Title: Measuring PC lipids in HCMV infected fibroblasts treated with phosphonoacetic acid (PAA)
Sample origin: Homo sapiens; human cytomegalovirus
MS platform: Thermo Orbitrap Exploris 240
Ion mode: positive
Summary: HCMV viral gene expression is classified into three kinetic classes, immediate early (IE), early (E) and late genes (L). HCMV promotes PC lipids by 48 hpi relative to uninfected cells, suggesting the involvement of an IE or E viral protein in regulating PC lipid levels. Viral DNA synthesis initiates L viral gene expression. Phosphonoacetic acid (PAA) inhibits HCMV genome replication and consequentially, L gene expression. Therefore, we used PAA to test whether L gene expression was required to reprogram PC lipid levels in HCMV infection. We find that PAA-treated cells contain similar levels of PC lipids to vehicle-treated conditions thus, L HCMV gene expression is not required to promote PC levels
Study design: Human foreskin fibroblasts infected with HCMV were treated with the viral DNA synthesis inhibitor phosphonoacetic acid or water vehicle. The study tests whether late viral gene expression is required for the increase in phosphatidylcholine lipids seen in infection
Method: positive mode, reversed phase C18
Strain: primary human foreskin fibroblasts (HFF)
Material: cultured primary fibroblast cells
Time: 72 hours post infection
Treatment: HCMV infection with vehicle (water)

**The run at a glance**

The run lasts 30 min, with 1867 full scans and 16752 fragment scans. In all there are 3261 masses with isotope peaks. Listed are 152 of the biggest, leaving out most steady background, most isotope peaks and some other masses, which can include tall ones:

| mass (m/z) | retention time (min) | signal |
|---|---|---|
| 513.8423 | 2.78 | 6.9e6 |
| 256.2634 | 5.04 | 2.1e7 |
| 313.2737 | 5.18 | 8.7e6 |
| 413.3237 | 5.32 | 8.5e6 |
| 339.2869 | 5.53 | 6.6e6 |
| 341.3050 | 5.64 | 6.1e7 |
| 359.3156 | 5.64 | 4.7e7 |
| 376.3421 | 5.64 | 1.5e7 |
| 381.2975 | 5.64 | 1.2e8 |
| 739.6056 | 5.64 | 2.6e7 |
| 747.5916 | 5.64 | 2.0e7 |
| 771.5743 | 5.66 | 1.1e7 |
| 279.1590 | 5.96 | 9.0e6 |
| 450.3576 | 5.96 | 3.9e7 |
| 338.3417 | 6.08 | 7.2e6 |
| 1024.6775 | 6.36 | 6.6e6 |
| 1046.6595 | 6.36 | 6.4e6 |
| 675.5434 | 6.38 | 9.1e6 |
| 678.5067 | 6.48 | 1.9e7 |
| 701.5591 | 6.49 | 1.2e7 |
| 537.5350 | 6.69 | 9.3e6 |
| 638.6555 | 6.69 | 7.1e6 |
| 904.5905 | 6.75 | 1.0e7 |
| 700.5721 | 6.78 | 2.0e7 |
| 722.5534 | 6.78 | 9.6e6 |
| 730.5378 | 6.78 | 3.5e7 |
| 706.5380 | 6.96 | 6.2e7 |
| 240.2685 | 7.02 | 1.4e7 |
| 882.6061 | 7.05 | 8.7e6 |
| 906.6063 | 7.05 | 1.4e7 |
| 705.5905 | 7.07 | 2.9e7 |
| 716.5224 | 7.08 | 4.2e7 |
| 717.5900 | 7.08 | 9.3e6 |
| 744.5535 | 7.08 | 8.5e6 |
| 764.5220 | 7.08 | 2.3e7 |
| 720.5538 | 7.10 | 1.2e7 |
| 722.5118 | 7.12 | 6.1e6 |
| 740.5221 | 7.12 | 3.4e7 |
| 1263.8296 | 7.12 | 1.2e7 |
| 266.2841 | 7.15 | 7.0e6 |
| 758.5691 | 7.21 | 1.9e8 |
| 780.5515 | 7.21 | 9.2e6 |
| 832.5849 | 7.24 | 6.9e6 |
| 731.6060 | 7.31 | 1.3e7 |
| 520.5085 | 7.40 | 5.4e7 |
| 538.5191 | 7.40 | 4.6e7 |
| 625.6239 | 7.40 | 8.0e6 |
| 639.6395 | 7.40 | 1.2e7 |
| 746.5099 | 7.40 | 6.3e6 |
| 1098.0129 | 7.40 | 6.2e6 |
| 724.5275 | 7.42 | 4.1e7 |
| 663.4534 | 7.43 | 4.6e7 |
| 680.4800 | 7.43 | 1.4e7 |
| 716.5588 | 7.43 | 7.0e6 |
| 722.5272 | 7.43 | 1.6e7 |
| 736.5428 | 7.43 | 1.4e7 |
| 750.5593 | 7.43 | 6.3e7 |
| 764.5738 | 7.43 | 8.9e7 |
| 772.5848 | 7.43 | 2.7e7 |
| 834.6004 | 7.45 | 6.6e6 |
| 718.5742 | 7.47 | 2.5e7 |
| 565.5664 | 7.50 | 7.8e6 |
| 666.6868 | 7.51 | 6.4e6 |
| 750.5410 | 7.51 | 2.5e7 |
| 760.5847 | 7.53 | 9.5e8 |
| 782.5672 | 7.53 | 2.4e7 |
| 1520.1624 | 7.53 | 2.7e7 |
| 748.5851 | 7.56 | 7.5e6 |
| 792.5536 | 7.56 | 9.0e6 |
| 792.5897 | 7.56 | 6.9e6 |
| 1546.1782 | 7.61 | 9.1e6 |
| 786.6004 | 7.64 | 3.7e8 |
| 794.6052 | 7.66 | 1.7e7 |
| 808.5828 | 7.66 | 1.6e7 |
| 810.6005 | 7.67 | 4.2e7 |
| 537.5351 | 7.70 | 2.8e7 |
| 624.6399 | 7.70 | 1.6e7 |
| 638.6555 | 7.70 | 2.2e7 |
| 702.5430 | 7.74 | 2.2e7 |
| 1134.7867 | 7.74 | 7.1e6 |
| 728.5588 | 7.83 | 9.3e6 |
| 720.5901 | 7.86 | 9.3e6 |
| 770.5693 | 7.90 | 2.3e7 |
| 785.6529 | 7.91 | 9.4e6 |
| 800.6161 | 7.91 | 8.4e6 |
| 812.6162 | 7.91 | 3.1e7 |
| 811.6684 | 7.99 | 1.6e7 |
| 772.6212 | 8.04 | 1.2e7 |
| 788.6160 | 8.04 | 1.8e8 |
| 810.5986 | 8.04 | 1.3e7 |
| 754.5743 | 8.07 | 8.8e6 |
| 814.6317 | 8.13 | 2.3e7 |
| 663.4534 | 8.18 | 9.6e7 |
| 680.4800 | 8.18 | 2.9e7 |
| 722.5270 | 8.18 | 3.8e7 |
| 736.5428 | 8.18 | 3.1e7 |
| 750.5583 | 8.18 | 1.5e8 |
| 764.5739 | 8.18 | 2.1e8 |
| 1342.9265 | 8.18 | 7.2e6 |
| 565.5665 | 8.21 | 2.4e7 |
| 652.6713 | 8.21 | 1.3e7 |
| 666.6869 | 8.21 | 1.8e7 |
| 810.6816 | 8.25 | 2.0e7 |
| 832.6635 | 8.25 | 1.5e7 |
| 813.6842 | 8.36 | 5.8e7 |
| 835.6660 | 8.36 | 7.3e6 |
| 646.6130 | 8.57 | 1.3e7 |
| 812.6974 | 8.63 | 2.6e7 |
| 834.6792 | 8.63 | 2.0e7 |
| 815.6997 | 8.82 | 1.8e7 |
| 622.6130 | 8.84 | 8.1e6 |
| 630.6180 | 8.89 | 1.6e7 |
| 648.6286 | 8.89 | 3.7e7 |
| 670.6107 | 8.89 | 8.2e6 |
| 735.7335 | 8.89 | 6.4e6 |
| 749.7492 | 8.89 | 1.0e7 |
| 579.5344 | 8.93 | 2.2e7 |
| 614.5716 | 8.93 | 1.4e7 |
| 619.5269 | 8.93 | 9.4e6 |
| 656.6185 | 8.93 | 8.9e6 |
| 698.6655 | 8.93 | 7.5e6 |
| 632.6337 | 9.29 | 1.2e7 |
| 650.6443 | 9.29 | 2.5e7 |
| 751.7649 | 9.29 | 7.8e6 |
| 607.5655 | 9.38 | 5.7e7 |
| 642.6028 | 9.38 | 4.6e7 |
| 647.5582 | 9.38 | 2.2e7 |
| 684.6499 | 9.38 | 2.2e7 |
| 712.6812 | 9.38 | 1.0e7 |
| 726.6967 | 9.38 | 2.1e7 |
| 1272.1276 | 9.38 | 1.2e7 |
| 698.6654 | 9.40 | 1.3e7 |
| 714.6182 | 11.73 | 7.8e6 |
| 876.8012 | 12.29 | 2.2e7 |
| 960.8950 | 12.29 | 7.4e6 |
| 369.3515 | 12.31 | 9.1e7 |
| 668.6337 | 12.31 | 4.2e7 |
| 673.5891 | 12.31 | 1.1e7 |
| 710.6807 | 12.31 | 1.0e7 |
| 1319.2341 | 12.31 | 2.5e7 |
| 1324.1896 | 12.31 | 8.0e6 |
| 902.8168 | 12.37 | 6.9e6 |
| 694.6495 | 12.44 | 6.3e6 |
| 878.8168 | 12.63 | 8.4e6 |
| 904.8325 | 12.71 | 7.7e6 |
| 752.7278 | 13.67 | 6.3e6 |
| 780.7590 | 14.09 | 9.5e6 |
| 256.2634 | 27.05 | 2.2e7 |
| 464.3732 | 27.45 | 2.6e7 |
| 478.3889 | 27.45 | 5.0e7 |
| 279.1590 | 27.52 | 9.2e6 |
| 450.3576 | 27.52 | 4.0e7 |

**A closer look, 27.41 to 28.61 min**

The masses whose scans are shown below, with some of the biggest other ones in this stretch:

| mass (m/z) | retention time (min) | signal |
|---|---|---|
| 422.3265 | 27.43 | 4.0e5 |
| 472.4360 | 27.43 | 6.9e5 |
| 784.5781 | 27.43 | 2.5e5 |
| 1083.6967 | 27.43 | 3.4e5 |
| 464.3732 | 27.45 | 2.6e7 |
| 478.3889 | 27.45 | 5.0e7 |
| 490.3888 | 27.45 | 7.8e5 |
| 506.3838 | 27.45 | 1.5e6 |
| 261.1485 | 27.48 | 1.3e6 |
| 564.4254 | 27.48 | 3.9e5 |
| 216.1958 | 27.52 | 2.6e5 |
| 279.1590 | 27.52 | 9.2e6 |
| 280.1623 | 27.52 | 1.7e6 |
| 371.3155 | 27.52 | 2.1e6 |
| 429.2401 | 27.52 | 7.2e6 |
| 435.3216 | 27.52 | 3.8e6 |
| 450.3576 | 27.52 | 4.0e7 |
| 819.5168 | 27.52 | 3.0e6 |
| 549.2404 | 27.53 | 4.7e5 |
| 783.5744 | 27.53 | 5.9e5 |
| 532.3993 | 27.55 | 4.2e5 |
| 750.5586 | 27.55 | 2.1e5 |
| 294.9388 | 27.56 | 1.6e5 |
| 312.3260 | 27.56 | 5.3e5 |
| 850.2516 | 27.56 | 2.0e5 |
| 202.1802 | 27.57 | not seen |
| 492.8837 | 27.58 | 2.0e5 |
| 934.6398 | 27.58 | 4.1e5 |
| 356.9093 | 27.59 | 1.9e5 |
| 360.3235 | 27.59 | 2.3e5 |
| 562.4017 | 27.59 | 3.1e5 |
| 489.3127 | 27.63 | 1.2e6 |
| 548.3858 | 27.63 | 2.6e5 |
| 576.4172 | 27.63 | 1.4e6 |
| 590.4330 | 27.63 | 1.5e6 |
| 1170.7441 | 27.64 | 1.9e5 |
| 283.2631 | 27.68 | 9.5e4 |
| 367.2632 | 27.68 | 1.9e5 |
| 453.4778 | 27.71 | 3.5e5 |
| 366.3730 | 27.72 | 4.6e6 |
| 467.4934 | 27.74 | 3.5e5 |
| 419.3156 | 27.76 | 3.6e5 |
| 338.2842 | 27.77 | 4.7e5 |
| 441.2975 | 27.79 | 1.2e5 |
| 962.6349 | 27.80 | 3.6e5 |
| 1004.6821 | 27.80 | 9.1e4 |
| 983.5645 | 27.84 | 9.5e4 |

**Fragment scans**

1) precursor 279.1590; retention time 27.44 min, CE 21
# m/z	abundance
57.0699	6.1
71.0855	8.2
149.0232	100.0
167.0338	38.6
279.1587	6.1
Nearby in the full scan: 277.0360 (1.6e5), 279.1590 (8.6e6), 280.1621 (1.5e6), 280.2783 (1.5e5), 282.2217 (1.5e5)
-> [M+H]+ of C16H22O4; best candidate, uncertain: MEHP, CCCCC(CC)COC(=O)c1ccccc1C(=O)O. Confidence 0.67. Likely class: Benzene and substituted derivatives.
Ranked candidates for C16H22O4 [M+H]+: MEHP, CCCCC(CC)COC(=O)c1ccccc1C(=O)O 0.67; Octyl hydrogen phthalate, CCCCCCCCOC(=O)c1ccccc1C(=O)O 0.04; something else 0.29
Peaks: m/z 57.0699 C4H9+; m/z 71.0855 C5H11+; m/z 149.0232 C8H5O3+; m/z 167.0338 C8H7O4+; m/z 279.1587 C16H23O4+ precursor

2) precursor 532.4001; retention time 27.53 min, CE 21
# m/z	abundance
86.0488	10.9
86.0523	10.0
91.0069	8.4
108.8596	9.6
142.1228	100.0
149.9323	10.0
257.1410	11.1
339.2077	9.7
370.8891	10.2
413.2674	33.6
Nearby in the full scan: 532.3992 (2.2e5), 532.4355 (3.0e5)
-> Tentative formulas, best first: C32H54NO5+ 0.09. The spectrum may be mixed.

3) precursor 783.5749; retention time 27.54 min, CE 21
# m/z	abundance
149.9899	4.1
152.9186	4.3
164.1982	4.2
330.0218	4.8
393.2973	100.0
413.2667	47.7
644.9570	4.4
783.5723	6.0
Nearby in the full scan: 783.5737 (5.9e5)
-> Ion C46H80NaO8+, likely [M+Na]+ of C46H80O8; structure open. This scan alone may not settle the call. Confidence 0.78.
Peaks: m/z 393.2973 C22H42NaO4+; m/z 413.2667 C24H38NaO4+; m/z 783.5723 C46H80NaO8+ precursor

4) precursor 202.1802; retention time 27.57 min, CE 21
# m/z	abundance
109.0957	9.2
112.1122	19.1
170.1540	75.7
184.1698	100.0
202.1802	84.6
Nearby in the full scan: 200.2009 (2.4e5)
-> Ion C11H24NO2+, likely [M+H]+ of C11H23NO2; structure open. Confidence 0.97.
Ranked candidates for C11H23NO2 [M+H]+: 11-aminoundecanoicacid, NCCCCCCCCCCC(=O)O 0.11; something else 0.89
Peaks: m/z 112.1122 C7H14N+ (loss of C4H10O2); m/z 170.1540 C10H20NO+ (loss of CH4O); m/z 184.1698 C11H22NO+ (loss of H2O); m/z 202.1802 C11H24NO2+ precursor

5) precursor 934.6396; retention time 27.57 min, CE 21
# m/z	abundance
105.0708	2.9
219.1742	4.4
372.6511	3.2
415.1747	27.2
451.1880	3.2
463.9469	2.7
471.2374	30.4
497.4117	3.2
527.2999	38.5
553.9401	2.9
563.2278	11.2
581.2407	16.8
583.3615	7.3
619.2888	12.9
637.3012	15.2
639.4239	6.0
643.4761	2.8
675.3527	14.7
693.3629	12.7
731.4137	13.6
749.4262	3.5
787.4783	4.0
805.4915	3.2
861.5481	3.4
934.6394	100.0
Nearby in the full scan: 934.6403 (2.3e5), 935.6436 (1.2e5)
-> Tentatively CC(C)(C)c1cc(CCC(=O)OCC(CO)(COC(=O)CCc2cc(C(C)(C)C)c(O)c(C(C)(C)C)c2)COC(=O)CCc2cc(C(C)(C)C)c(O)c(C(C)(C)C)c2)cc(C(C)(C)C)c1O or a related isomer (C56H84O10, [M+NH4]+). Confidence 0.51.
Ranked candidates for C56H84O10 [M+NH4]+: CC(C)(C)c1cc(CCC(=O)OCC(CO)(COC(=O)CCc2cc(C(C)(C)C)c(O)c(C(C)(C)C)c2)COC(=O)CCc2cc(C(C)(C)C)c(O)c(C(C)(C)C)c2)cc(C(C)(C)C)c1O 0.39; something else 0.61
Peaks: m/z 105.0708 C8H9+; m/z 219.1742 C15H23O+; m/z 415.1747 C23H27O7+; m/z 471.2374 C27H35O7+; m/z 527.2999 C31H43O7+; m/z 583.3615 C35H51O7+; m/z 637.3012 C36H45O10+; m/z 639.4239 C39H59O7+; m/z 643.4761 C36H67O9+; m/z 693.3629 C40H53O10+; m/z 749.4262 C44H61O10+; m/z 934.6394 C56H88NO10+ precursor

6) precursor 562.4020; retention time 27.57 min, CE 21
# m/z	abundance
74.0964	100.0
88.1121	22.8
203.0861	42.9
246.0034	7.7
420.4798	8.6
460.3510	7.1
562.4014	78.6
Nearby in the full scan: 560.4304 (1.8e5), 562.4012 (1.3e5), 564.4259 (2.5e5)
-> Unassigned.

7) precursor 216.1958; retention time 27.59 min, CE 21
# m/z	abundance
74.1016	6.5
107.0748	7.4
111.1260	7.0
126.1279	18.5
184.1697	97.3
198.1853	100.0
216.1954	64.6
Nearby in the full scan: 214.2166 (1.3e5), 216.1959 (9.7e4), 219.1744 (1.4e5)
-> Ion C12H26NO2+, likely [M+H]+ of C12H25NO2; structure open. Confidence 0.91.
Peaks: m/z 126.1279 C8H16N+ (loss of C4H10O2); m/z 184.1697 C11H22NO+ (loss of CH4O); m/z 198.1853 C12H24NO+ (loss of H2O); m/z 216.1954 C12H26NO2+ precursor

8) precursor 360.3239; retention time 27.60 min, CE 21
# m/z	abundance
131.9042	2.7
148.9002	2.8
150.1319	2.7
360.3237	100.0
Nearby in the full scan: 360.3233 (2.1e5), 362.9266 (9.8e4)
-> The ion is C22H43NNaO+. This ion alone may not settle the call.

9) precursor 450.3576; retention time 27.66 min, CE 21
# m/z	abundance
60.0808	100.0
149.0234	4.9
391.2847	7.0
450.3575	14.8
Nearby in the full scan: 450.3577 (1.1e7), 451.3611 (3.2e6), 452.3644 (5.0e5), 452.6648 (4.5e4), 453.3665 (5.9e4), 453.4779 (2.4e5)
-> The ion is C27H48NO4+. Confidence 0.97.
Peaks: m/z 60.0808 C3H10N+; m/z 149.0234 C8H5O3+; m/z 391.2847 C24H39O4+ (loss of C3H9N); m/z 450.3575 C27H48NO4+ precursor

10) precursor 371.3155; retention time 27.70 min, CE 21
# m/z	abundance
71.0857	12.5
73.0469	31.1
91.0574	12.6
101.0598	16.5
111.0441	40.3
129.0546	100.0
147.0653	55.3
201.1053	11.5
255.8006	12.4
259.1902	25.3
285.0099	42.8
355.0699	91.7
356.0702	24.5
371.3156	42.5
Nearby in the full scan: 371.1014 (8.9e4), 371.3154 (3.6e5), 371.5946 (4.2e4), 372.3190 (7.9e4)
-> [M+H]+ of C22H42O4, probably Di(2-ethylhexyl) adipate, CCCCC(CC)COC(=O)CCCCC(=O)OCC(CC)CCCC. Confidence 0.84. Likely class: Fatty Acyls. This scan alone may not settle the call.
Ranked candidates for C22H42O4 [M+H]+: Di(2-ethylhexyl) adipate, CCCCC(CC)COC(=O)CCCCC(=O)OCC(CC)CCCC 0.84; Dioctyl adipate, CCCCCCCCOC(=O)CCCCC(=O)OCCCCCCCC 0.03; something else 0.13
Peaks: m/z 71.0857 C5H11+; m/z 101.0598 C5H9O2+; m/z 111.0441 C6H7O2+; m/z 129.0546 C6H9O3+; m/z 147.0653 C6H11O4+; m/z 259.1902 C14H27O4+ from *OC(=O)CCCCC(=O)OCC(CC)CCCC; m/z 371.3156 C22H43O4+ precursor

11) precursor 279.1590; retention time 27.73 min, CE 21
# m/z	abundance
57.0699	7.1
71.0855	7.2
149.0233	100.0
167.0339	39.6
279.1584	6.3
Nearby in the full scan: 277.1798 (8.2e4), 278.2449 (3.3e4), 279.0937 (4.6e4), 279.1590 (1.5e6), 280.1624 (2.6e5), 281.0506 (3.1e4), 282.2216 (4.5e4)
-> [M+H]+ of C16H22O4; best candidate, uncertain: MEHP, CCCCC(CC)COC(=O)c1ccccc1C(=O)O. Confidence 0.67. Likely class: Benzene and substituted derivatives.
Ranked candidates for C16H22O4 [M+H]+: MEHP, CCCCC(CC)COC(=O)c1ccccc1C(=O)O 0.67; Octyl hydrogen phthalate, CCCCCCCCOC(=O)c1ccccc1C(=O)O 0.04; something else 0.29
Peaks: m/z 57.0699 C4H9+; m/z 71.0855 C5H11+; m/z 149.0233 C8H5O3+; m/z 167.0339 C8H7O4+; m/z 279.1584 C16H23O4+ precursor

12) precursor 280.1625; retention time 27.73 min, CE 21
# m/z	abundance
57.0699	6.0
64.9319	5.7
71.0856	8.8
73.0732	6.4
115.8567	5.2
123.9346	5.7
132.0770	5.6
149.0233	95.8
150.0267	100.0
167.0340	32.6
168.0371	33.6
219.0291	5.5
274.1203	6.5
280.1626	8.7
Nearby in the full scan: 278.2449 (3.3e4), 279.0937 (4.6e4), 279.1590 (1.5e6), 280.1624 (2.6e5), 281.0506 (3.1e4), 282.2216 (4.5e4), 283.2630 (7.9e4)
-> The ion is C16H23O4+. What was isolated is the M+1 isotope of that ion.

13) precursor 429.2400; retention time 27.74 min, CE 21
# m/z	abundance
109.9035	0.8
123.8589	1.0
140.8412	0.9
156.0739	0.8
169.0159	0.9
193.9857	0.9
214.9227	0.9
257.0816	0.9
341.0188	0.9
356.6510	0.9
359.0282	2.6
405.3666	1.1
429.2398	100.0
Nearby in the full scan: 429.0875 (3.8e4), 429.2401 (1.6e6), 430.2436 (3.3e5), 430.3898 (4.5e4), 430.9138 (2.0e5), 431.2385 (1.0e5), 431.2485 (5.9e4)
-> Likely siloxane background ion. This scan alone may not settle the call. Confidence 0.93.

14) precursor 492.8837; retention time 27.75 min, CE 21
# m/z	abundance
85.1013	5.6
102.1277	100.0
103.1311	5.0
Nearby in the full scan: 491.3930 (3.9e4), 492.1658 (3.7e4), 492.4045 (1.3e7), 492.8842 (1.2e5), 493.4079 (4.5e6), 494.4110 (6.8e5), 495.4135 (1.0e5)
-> Unknown. The spectrum may be mixed.

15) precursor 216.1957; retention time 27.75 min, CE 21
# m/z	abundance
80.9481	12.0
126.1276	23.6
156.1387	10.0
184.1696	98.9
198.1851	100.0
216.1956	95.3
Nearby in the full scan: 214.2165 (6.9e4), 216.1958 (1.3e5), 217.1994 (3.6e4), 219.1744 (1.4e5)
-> Ion C12H26NO2+, likely [M+H]+ of C12H25NO2; structure open. Confidence 0.82.
Peaks: m/z 126.1276 C8H16N+ (loss of C4H10O2); m/z 156.1387 C9H18NO+ (loss of C3H8O); m/z 184.1696 C11H22NO+ (loss of CH4O); m/z 198.1851 C12H24NO+ (loss of H2O); m/z 216.1956 C12H26NO2+ precursor

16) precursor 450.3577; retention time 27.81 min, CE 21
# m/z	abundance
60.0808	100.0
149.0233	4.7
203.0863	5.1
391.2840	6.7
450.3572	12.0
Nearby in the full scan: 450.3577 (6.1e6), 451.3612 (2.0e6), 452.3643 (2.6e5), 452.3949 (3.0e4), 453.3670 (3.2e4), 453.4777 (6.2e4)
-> The ion is C27H48NO4+. Confidence 0.97.
Peaks: m/z 60.0808 C3H10N+; m/z 149.0233 C8H5O3+; m/z 391.2840 C24H39O4+ (loss of C3H9N); m/z 450.3572 C27H48NO4+ precursor

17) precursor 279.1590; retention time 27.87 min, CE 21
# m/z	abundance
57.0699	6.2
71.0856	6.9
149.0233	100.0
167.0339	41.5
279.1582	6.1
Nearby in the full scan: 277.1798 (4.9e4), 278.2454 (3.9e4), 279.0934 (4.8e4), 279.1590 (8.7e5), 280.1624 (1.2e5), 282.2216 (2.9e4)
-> The ion is C16H23O4+. Confidence 1.00. Likely class: Benzene and substituted derivatives.
Peaks: m/z 57.0699 C4H9+; m/z 71.0856 C5H11+; m/z 149.0233 C8H5O3+; m/z 167.0339 C8H7O4+; m/z 279.1582 C16H23O4+ precursor

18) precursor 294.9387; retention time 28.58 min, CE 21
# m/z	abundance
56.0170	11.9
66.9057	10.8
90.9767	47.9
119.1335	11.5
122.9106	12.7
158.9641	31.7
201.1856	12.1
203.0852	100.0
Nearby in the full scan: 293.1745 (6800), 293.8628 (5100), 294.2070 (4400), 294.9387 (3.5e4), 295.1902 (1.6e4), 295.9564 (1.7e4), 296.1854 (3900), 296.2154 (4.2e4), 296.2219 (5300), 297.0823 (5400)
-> Likely salt cluster ion. Confidence 0.96.

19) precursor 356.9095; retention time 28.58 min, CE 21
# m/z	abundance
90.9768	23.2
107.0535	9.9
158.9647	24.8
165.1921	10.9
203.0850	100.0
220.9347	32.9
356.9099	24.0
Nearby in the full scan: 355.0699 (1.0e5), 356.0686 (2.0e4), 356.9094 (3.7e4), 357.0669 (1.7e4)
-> Likely inorganic or metal-containing ion. Confidence 0.80.

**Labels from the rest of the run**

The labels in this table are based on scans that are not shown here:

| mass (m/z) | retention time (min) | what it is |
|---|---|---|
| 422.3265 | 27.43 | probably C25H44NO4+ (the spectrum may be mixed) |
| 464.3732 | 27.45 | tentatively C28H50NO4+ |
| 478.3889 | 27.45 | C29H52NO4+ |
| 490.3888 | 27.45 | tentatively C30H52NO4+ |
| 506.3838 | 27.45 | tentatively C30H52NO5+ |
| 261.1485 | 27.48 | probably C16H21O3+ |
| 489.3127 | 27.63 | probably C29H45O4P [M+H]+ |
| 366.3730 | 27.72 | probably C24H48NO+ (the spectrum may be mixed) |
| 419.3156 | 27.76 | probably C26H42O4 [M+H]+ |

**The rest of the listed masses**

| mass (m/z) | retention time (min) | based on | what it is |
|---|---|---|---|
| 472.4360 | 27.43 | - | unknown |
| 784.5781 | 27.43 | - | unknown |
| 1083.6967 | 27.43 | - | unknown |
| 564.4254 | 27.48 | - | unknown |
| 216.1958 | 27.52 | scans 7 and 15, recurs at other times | probably C12H25NO2 [M+H]+ (perhaps background, or a peak's tail) |
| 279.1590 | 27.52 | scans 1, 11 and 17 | tentatively MEHP, C16H22O4 [M+H]+, usually a lab contaminant |
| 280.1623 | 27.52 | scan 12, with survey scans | probably an isotope peak of 279.1590 |
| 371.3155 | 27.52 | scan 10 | likely Di(2-ethylhexyl) adipate, C22H42O4 [M+H]+, usually a lab contaminant |
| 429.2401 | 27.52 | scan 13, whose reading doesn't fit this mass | unknown |
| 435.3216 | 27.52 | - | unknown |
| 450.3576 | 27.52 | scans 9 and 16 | C27H48NO4+ |
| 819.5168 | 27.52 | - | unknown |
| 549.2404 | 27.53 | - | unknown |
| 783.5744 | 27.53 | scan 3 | probably C46H80O8 [M+Na]+ |
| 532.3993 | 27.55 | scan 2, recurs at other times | unknown (perhaps background, or a peak's tail) |
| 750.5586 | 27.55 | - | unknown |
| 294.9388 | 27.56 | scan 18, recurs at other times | probably a salt cluster ion (perhaps background, or a peak's tail) |
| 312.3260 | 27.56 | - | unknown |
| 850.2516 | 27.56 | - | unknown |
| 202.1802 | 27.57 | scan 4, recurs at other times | probably C11H23NO2 [M+H]+ (not in the survey scan, so doubtful) (perhaps background, or a peak's tail) |
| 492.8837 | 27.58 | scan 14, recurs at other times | unknown (perhaps background, or a peak's tail) |
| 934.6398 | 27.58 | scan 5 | tentatively CC(C)(C)c1cc(CCC(=O)OCC(CO)(COC(=O)CCc2cc(C(C)(C)C)c(O)c(C(C)(C)C)c2)COC(=O)CCc2cc(C(C)(C)C)c(O)c(C(C)(C)C)c2)cc(C(C)(C)C)c1O or an isomer, C56H84O10 [M+NH4]+, usually a lab contaminant |
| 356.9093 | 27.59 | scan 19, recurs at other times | probably an inorganic or metal-containing ion (perhaps background, or a peak's tail) |
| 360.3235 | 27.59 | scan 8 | probably C22H43NNaO+ |
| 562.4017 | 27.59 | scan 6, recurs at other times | unknown (perhaps background, or a peak's tail) |
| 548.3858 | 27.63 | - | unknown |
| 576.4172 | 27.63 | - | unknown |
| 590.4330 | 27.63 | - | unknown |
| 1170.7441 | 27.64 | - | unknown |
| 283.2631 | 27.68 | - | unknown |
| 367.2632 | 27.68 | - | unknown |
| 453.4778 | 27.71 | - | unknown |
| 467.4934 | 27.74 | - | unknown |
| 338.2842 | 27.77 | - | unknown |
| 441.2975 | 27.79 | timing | probably [M+Na]+ of the molecule that gives 419.3156 (C26H42O4) |
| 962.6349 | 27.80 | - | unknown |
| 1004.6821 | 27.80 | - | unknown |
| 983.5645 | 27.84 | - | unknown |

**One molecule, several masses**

- At 27.76 min, 2 masses probably come from one molecule, C26H42O4: 419.3156 [M+H]+ and 441.2975 [M+Na]+.